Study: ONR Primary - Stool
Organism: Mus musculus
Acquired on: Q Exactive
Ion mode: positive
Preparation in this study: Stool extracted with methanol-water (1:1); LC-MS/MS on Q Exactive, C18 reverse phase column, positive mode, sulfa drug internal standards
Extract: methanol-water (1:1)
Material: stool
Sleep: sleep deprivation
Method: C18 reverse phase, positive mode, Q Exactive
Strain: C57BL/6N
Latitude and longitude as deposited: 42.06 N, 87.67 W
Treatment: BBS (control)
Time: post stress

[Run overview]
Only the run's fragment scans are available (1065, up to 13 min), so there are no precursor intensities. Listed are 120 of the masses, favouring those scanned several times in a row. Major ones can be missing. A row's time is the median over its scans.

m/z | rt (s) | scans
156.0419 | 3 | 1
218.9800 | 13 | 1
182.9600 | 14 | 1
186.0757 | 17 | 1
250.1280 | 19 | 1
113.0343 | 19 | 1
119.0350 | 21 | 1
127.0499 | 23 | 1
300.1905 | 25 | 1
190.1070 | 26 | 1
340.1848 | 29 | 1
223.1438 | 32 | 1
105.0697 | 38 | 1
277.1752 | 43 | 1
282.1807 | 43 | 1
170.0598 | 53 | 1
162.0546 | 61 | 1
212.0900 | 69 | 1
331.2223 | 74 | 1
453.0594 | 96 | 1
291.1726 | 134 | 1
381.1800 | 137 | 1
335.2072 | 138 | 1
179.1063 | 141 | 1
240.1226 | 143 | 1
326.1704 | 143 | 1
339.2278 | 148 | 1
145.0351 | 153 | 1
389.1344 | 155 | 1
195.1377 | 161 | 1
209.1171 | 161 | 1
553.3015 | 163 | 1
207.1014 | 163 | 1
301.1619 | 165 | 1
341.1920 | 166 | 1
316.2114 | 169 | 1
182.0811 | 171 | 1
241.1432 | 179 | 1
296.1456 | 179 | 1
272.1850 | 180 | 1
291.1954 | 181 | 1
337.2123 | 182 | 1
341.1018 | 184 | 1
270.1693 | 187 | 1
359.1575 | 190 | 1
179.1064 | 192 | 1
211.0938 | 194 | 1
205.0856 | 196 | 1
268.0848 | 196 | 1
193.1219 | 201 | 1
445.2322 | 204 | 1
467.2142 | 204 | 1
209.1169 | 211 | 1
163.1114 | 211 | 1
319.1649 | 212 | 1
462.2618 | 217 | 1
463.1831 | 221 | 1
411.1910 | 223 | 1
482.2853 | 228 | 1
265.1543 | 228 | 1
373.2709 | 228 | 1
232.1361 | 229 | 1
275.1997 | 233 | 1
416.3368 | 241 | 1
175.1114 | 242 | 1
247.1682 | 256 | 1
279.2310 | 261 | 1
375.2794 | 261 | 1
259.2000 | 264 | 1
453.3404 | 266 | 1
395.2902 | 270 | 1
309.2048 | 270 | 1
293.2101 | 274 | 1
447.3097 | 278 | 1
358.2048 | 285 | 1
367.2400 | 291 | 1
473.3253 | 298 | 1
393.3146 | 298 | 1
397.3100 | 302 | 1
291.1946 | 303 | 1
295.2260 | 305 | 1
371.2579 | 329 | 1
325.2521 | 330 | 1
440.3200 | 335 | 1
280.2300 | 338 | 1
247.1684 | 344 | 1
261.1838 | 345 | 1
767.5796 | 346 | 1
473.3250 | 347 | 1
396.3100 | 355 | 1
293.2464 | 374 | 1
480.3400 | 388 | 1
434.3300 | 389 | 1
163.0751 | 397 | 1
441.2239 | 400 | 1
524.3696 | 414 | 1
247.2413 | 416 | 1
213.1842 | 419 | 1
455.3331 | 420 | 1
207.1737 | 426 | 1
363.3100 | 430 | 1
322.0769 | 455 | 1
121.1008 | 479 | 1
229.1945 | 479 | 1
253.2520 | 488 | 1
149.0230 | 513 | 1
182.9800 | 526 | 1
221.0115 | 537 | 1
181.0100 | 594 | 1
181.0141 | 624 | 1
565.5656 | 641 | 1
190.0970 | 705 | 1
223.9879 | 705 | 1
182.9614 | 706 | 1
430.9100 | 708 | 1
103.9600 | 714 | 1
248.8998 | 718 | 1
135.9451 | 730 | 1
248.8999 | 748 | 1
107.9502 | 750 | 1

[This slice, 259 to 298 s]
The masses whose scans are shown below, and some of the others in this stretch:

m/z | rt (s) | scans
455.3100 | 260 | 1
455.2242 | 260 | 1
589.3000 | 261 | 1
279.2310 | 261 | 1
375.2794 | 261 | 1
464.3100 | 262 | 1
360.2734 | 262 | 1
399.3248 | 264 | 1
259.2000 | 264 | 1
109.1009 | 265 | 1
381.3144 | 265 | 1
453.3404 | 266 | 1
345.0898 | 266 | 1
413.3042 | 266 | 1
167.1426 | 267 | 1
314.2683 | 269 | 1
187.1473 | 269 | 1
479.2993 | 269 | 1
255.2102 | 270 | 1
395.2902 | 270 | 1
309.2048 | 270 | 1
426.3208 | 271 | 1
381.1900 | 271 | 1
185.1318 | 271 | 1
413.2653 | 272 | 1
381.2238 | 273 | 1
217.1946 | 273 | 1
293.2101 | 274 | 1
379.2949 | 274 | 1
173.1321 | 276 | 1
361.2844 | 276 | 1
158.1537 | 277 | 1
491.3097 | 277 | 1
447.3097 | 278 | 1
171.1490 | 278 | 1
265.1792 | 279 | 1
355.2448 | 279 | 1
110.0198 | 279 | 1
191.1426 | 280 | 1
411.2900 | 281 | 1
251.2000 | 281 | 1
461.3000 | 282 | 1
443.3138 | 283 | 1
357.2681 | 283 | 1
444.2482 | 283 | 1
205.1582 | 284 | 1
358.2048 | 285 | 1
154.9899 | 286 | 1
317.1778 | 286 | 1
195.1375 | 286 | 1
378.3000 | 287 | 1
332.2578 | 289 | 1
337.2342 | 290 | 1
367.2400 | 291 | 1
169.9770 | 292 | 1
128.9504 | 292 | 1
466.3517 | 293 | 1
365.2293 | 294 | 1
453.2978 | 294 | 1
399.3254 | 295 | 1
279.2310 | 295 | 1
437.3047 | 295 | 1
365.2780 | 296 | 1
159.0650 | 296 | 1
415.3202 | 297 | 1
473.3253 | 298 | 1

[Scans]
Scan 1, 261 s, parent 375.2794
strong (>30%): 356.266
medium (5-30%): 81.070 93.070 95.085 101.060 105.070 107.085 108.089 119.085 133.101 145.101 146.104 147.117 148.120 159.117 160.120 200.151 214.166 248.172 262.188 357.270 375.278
Fragments with one fitting formula: 159.117 C12H15+, 147.117 C11H15+, 145.101 C11H13+, 133.101 C10H13+, 119.085 C9H11+, 107.085 C8H11+, 105.070 C8H9+, 101.060 C5H9O2+, 95.085 C7H11+, 93.070 C7H9+, 81.070 C6H9+. Formula: undetermined. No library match.

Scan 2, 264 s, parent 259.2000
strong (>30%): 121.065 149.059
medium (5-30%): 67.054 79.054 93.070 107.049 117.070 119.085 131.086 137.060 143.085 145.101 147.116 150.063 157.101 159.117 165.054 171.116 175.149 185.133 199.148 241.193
Fragments with one fitting formula: 67.054 C5H7+. Formula: undetermined. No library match.

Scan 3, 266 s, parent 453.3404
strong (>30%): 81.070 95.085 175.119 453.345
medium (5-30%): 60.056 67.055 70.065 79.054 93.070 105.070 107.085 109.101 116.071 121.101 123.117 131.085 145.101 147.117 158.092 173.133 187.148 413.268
Fragments with one fitting formula: 173.133 C13H17+, 158.092 C6H12N3O2+, 147.117 C11H15+, 145.101 C11H13+, 131.085 C10H11+, 123.117 C9H15+, 121.101 C9H13+, 116.071 C5H10NO2+, 109.101 C8H13+, 107.085 C8H11+, 105.070 C8H9+, 95.085 C7H11+, 93.070 C7H9+, 81.070 C6H9+, 79.054 C6H7+, 70.065 C4H8N+, 67.055 C5H7+. Formula: undetermined. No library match.

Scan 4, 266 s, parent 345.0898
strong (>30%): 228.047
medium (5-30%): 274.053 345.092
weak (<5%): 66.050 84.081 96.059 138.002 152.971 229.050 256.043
C17H17N2O4S+; most likely C17H16N2O4S as [M+H]+. No structure assigned. A better scan would help confirm this.
Assigned peaks: 345.092 C17H17N2O4S+ (precursor); 274.053 C14H12NO3S+ loss of C3H5NO; 228.047 C13H10NOS+

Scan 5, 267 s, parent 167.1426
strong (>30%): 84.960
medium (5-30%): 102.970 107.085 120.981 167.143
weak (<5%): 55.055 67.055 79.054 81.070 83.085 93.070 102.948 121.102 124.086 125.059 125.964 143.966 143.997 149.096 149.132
Composition C11H19O+; not identified further. A better scan would help confirm this. Much of the strong signal is not assigned to this ion.

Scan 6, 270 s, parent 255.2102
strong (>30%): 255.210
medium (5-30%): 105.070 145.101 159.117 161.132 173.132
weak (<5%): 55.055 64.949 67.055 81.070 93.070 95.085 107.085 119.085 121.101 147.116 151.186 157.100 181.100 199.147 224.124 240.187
Tentatively androst-5-en-3beta,17beta-diol, CC12CCC(O)CC1=CCC1C2CCC2(C)C(O)CCC12 or a related isomer (C19H30O2, [M+H-2H2O]+). Class: Steroids and steroid derivatives.
Ranked candidates for C19H30O2 [M+H-2H2O]+: androst-5-en-3beta,17beta-diol, CC12CCC(O)CC1=CCC1C2CCC2(C)C(O)CCC12: 0.19; CC12C=CCC1C1C(O)CC3CC(O)CCC3(C)C1CC2: 0.13; Cetadiol, CC12CCC3C(CC=C4CC(O)CCC43C)C1CC(O)C2: 0.05; other: 0.63
Assigned peaks: 255.210 C19H27+ (precursor); 240.187 C18H24+•; 199.147 C15H19+ loss of C4H8; 173.132 C13H17+ loss of C6H10; 161.132 C12H17+ loss of C7H10; 159.117 C12H15+ loss of C7H12; 157.100 C12H13+ loss of C7H14; 147.116 C11H15+; 145.101 C11H13+; 121.101 C9H13+; 119.085 C9H11+; 107.085 C8H11+; 105.070 C8H9+; 95.085 C7H11+; 93.070 C7H9+; 81.070 C6H9+; 67.055 C5H7+; 55.055 C4H7+

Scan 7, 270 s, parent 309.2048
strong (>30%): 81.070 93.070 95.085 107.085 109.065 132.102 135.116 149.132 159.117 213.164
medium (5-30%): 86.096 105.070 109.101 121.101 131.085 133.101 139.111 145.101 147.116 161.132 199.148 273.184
Mass differences fit 2 H2O to 273.184. Fragments with one fitting formula: 161.132 C12H17+, 159.117 C12H15+, 149.132 C11H17+, 147.116 C11H15+, 145.101 C11H13+, 139.111 C9H15O+, 135.116 C10H15+, 133.101 C10H13+, 132.102 C6H14NO2+, 131.085 C10H11+, 121.101 C9H13+, 109.101 C8H13+, 109.065 C7H9O+, 107.085 C8H11+, 105.070 C8H9+, 95.085 C7H11+, 93.070 C7H9+, 86.096 C5H12N+, 81.070 C6H9+. Formula: undetermined. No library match.

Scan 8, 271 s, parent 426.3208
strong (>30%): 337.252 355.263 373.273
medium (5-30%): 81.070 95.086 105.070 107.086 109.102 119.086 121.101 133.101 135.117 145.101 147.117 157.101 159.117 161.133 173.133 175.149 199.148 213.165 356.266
[M+NH4]+ of C24H40O5, probably Muricholic acid, CC(CCC(=O)O)C1CCC2C3C(O)C(O)C4CC(O)CCC4(C)C3CCC12C. Class: Steroids and steroid derivatives.
Ranked candidates for C24H40O5 [M+NH4]+: Muricholic acid, CC(CCC(=O)O)C1CCC2C3C(O)C(O)C4CC(O)CCC4(C)C3CCC12C: 0.72; CC(CCC(=O)O)C1CCC2C3C(O)CC4CC(O)CCC4(C)C3C(O)CC12C: 0.05; other: 0.23
Assigned peaks: 373.273 C24H37O3+ loss of 2 H2O + NH3; 355.263 C24H35O2+; 337.252 C24H33O+; 199.148 C15H19+; 175.149 C13H19+; 173.133 C13H17+; 161.133 C12H17+; 159.117 C12H15+; 157.101 C12H13+; 147.117 C11H15+; 145.101 C11H13+; 135.117 C10H15+; 133.101 C10H13+; 121.101 C9H13+; 119.086 C9H11+; 109.102 C8H13+; 107.086 C8H11+; 105.070 C8H9+; 95.086 C7H11+; 81.070 C6H9+

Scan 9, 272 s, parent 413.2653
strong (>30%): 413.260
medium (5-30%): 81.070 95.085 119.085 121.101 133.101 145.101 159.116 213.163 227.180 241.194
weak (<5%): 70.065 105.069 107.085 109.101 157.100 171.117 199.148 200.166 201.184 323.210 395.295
Fragments with one fitting formula: 171.117 C13H15+, 159.116 C12H15+, 157.100 C12H13+, 145.101 C11H13+, 133.101 C10H13+, 121.101 C9H13+, 119.085 C9H11+, 109.101 C8H13+, 107.085 C8H11+, 105.069 C8H9+, 95.085 C7H11+, 81.070 C6H9+, 70.065 C4H8N+. Formula: undetermined. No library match.

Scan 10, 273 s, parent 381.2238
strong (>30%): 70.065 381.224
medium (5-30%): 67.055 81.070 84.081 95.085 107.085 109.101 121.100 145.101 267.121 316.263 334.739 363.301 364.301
Fragments with one fitting formula: 145.101 C11H13+, 121.100 C9H13+, 109.101 C8H13+, 107.085 C8H11+, 95.085 C7H11+, 84.081 C5H10N+, 81.070 C6H9+, 70.065 C4H8N+, 67.055 C5H7+. Formula: undetermined. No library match.

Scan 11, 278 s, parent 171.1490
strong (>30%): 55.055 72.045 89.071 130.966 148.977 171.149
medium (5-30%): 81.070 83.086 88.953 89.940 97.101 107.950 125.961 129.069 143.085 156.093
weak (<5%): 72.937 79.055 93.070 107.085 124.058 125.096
[M+H]+ of C9H18N2O; best candidate, uncertain: 3-Cyclohexyl-1,1-dimethylurea, CN(C)C(=O)NC1CCCCC1.
Ranked candidates for C9H18N2O [M+H]+: 3-Cyclohexyl-1,1-dimethylurea, CN(C)C(=O)NC1CCCCC1: 0.57; other: 0.43
Assigned peaks: 171.149 C9H19N2O+ (precursor); 125.096 C8H13O+ loss of CH6N2; 107.085 C8H11+; 97.101 C7H13+ loss of C2H6N2O; 93.070 C7H9+; 89.071 C3H9N2O+ loss of C6H10; 83.086 C6H11+ loss of C3H8N2O; 81.070 C6H9+ loss of C3H10N2O; 79.055 C6H7+; 72.045 C3H6NO+ loss of C6H13N; 55.055 C4H7+

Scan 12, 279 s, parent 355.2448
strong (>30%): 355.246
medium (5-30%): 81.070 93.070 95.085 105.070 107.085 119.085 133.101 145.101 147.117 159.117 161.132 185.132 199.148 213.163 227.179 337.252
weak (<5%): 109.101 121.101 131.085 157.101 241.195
Fragments with one fitting formula: 161.132 C12H17+, 159.117 C12H15+, 157.101 C12H13+, 147.117 C11H15+, 145.101 C11H13+, 133.101 C10H13+, 131.085 C10H11+, 121.101 C9H13+, 119.085 C9H11+, 109.101 C8H13+, 107.085 C8H11+, 105.070 C8H9+, 95.085 C7H11+, 93.070 C7H9+, 81.070 C6H9+. Tentative formulas, best first: C24H35S+ 0.33. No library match.

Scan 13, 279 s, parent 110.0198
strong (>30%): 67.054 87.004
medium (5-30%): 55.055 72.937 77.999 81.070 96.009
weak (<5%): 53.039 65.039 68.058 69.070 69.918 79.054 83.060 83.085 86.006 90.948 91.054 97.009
Formula: undetermined. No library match.

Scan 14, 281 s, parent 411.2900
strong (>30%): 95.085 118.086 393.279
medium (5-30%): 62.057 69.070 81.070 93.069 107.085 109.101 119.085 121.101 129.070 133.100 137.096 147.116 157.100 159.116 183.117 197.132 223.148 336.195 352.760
Mass differences fit H2O to 393.279. Fragments with one fitting formula: 159.116 C12H15+, 157.100 C12H13+, 147.116 C11H15+, 137.096 C9H13O+, 133.100 C10H13+, 129.070 C10H9+, 121.101 C9H13+, 119.085 C9H11+, 118.086 C5H12NO2+, 109.101 C8H13+, 107.085 C8H11+, 95.085 C7H11+, 93.069 C7H9+, 81.070 C6H9+, 69.070 C5H9+. Formula: undetermined. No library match.

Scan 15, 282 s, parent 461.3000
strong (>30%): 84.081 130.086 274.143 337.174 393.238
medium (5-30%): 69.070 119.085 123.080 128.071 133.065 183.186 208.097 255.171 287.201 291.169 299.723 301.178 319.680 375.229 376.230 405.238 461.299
C26H41N2O5+; most likely C26H40N2O5 as [M+H]+. No structure assigned.
Assigned peaks: 461.299 C26H41N2O5+ (precursor); 405.238 C22H33N2O5+ loss of C4H8; 393.238 C21H33N2O5+ loss of C5H8; 375.229 C21H31N2O4+ loss of C5H10O; 337.174 C17H25N2O5+; 301.178 C19H25O3+; 291.169 C16H23N2O3+; 287.201 C19H27O2+; 274.143 C16H20NO3+; 255.171 C13H23N2O3+; 208.097 C11H14NO3+; 183.186 C11H23N2+; 133.065 C9H9O+; 130.086 C6H12NO2+; 128.071 C6H10NO2+; 123.080 C8H11O+; 119.085 C9H11+; 84.081 C5H10N+; 69.070 C5H9+

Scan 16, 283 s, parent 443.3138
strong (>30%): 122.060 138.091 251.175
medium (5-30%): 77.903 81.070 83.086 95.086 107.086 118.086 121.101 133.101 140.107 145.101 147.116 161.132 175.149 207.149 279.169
Composition C28H43O4+; not identified further. A better scan would help confirm this. Much of the strong signal is not assigned to this ion.

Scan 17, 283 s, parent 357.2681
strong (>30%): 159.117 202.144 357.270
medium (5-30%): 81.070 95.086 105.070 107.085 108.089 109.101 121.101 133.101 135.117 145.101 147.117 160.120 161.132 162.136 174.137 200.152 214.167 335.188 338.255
Fragments with one fitting formula: 147.117 C11H15+, 145.101 C11H13+, 135.117 C10H15+, 133.101 C10H13+, 121.101 C9H13+, 109.101 C8H13+, 107.085 C8H11+, 105.070 C8H9+, 95.086 C7H11+, 81.070 C6H9+. Formula: undetermined. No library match.

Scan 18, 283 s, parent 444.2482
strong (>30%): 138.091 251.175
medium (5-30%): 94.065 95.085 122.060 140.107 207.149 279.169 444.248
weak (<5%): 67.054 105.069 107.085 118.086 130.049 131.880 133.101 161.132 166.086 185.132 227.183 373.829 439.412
Tentative formulas, best first: C24H34N3O5+ 0.66. The first would be C24H33N3O5 as [M+H]+. Under C24H34N3O5+: assigned ions: 279.169 C15H23N2O3+, 251.175 C14H23N2O2+, 207.149 C12H19N2O+, 185.132 C14H17+, 140.107 C8H14NO+, 138.091 C8H12NO+, 130.049 C5H8NO3+, 122.060 C7H8NO+, 118.086 C5H12NO2+, 107.085 C8H11+, 95.085 C7H11+, 94.065 C6H8N+. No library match.

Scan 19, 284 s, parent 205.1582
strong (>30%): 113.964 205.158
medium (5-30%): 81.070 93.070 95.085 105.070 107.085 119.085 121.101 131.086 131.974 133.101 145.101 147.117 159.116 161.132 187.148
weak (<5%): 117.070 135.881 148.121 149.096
Composition C14H21O+; not identified further.

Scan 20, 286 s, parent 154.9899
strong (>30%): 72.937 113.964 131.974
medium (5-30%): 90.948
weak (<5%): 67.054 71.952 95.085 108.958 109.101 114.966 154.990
Likely inorganic or metal-containing ion.

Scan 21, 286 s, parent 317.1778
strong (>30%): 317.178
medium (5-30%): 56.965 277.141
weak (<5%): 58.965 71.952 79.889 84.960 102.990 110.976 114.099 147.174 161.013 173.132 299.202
Mass differences fit C8H13NO5 to 114.099. Fragments with one fitting formula: 173.132 C13H17+. Formula: undetermined. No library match.

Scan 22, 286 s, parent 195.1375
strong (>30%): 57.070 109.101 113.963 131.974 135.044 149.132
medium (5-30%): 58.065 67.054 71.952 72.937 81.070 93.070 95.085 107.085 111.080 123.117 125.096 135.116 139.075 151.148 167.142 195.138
C12H19O2+; most likely C12H18O2 as [M+H]+. No structure assigned.
Assigned peaks: 195.138 C12H19O2+ (precursor); 167.142 C11H19O+ loss of CO; 151.148 C11H19+ loss of CO2; 149.132 C11H17+ loss of CH2O2; 139.075 C8H11O2+ loss of C4H8; 135.116 C10H15+ loss of C2H4O2; 125.096 C8H13O+ loss of C4H6O; 123.117 C9H15+ loss of C3H4O2; 111.080 C7H11O+ loss of C5H8O; 109.101 C8H13+ loss of C4H6O2; 107.085 C8H11+ loss of C4H8O2; 95.085 C7H11+; 93.070 C7H9+; 81.070 C6H9+; 67.054 C5H7+; 57.070 C4H9+

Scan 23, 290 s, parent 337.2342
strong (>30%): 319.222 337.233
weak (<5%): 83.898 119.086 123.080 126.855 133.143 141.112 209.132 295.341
Composition C18H34NaO4+; not identified further. A better scan would help confirm this.

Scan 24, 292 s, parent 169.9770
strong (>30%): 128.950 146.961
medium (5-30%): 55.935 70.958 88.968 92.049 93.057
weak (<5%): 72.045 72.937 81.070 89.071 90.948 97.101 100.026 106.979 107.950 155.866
Likely inorganic or metal-containing ion.

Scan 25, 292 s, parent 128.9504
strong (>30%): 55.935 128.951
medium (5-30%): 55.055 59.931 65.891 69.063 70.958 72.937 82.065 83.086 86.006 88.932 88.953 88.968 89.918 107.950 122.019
Likely inorganic or metal-containing ion.

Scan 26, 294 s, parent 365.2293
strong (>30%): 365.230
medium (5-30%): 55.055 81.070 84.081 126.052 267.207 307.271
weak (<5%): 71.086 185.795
Fragments with one fitting formula: 84.081 C5H10N+, 81.070 C6H9+, 71.086 C5H11+, 55.055 C4H7+. Formula: undetermined. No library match.

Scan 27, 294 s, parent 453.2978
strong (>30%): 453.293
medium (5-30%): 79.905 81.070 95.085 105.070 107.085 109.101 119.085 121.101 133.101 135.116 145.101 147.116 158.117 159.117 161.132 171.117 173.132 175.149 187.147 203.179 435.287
Mass differences fit H2O to 435.287. Fragments with one fitting formula: 173.132 C13H17+, 171.117 C13H15+, 161.132 C12H17+, 159.117 C12H15+, 158.117 C8H16NO2+, 147.116 C11H15+, 145.101 C11H13+, 135.116 C10H15+, 133.101 C10H13+, 121.101 C9H13+, 119.085 C9H11+, 109.101 C8H13+, 107.085 C8H11+, 105.070 C8H9+, 95.085 C7H11+, 81.070 C6H9+. Tentative formulas, best first: C23H42N4O3P+ 0.13. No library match.

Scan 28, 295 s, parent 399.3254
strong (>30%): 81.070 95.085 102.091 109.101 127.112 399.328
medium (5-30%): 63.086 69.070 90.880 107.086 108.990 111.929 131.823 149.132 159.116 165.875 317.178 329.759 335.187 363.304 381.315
Mass differences fit H2O to 381.315, 2 H2O to 363.304. Fragments with one fitting formula: 159.116 C12H15+, 149.132 C11H17+, 127.112 C8H15O+, 109.101 C8H13+, 107.086 C8H11+, 102.091 C5H12NO+, 95.085 C7H11+, 81.070 C6H9+, 69.070 C5H9+. Formula: undetermined. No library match.

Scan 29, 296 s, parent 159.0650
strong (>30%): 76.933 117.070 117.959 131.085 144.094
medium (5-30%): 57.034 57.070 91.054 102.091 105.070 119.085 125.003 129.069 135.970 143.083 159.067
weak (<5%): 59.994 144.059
Likely inorganic or metal-containing ion. A better scan would help confirm this.

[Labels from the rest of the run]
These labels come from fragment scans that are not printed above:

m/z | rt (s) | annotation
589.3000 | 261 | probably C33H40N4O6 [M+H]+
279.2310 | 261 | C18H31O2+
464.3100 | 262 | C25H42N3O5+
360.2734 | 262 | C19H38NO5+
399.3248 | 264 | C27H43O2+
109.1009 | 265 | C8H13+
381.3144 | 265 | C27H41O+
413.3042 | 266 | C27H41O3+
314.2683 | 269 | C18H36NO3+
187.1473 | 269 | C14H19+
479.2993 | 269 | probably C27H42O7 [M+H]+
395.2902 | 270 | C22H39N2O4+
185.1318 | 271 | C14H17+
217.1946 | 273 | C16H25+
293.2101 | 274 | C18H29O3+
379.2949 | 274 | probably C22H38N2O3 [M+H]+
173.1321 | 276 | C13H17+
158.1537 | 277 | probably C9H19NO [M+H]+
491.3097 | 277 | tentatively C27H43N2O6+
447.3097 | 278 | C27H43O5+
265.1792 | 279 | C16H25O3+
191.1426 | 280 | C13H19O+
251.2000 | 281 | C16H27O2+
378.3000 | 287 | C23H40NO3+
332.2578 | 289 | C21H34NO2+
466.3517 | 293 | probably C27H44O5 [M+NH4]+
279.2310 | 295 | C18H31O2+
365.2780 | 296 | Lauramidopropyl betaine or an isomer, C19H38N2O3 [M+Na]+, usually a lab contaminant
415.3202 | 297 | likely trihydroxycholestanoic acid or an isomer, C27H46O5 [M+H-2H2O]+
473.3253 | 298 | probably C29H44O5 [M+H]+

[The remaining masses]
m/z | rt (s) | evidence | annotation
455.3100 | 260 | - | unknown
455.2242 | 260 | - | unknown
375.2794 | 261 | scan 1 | unknown
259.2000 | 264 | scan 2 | unknown
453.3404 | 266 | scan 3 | unknown
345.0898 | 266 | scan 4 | probably C17H16N2O4S [M+H]+
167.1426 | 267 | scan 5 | probably C11H19O+ (the spectrum may be mixed)
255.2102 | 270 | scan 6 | tentatively androst-5-en-3beta,17beta-diol or an isomer, C19H30O2 [M+H-2H2O]+
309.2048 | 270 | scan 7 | unknown
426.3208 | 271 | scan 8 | likely Muricholic acid, C24H40O5 [M+NH4]+
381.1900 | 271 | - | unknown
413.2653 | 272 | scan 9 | unknown
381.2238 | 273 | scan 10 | unknown
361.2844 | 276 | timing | probably [M+H-H2O]+ of the molecule that gives 379.2949 (C22H38N2O3)
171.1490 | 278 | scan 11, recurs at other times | tentatively 3-Cyclohexyl-1,1-dimethylurea, C9H18N2O [M+H]+ (perhaps background, or a peak's tail)
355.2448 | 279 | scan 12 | unknown
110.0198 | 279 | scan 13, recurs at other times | unknown (perhaps background, or a peak's tail)
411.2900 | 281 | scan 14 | unknown
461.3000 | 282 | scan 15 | probably C26H40N2O5 [M+H]+
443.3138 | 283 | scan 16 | probably C28H43O4+ (the spectrum may be mixed)
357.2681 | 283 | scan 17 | unknown
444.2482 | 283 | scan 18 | unknown
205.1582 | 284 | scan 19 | probably C14H21O+
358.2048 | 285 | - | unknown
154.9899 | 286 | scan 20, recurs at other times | probably an inorganic or metal-containing ion (perhaps background, or a peak's tail)
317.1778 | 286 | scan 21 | unknown
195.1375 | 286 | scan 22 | probably C12H18O2 [M+H]+
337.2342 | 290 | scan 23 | probably C18H34NaO4+
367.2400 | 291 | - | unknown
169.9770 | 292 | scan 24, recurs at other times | probably an inorganic or metal-containing ion (perhaps background, or a peak's tail)
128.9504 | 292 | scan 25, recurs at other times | probably an inorganic or metal-containing ion (perhaps background, or a peak's tail)
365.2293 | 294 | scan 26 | unknown
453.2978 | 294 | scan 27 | unknown
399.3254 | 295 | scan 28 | unknown
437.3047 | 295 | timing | probably [M+H-2H2O]+ of the molecule that gives 473.3253 (C29H44O5)
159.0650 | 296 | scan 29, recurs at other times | probably an inorganic or metal-containing ion (perhaps background, or a peak's tail)

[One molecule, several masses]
- At 274 s, 2 masses probably come from one molecule, C22H38N2O3: 379.2949 [M+H]+ and 361.2844 [M+H-H2O]+.
- At 298 s, 2 masses probably come from one molecule, C29H44O5: 473.3253 [M+H]+ and 437.3047 [M+H-2H2O]+.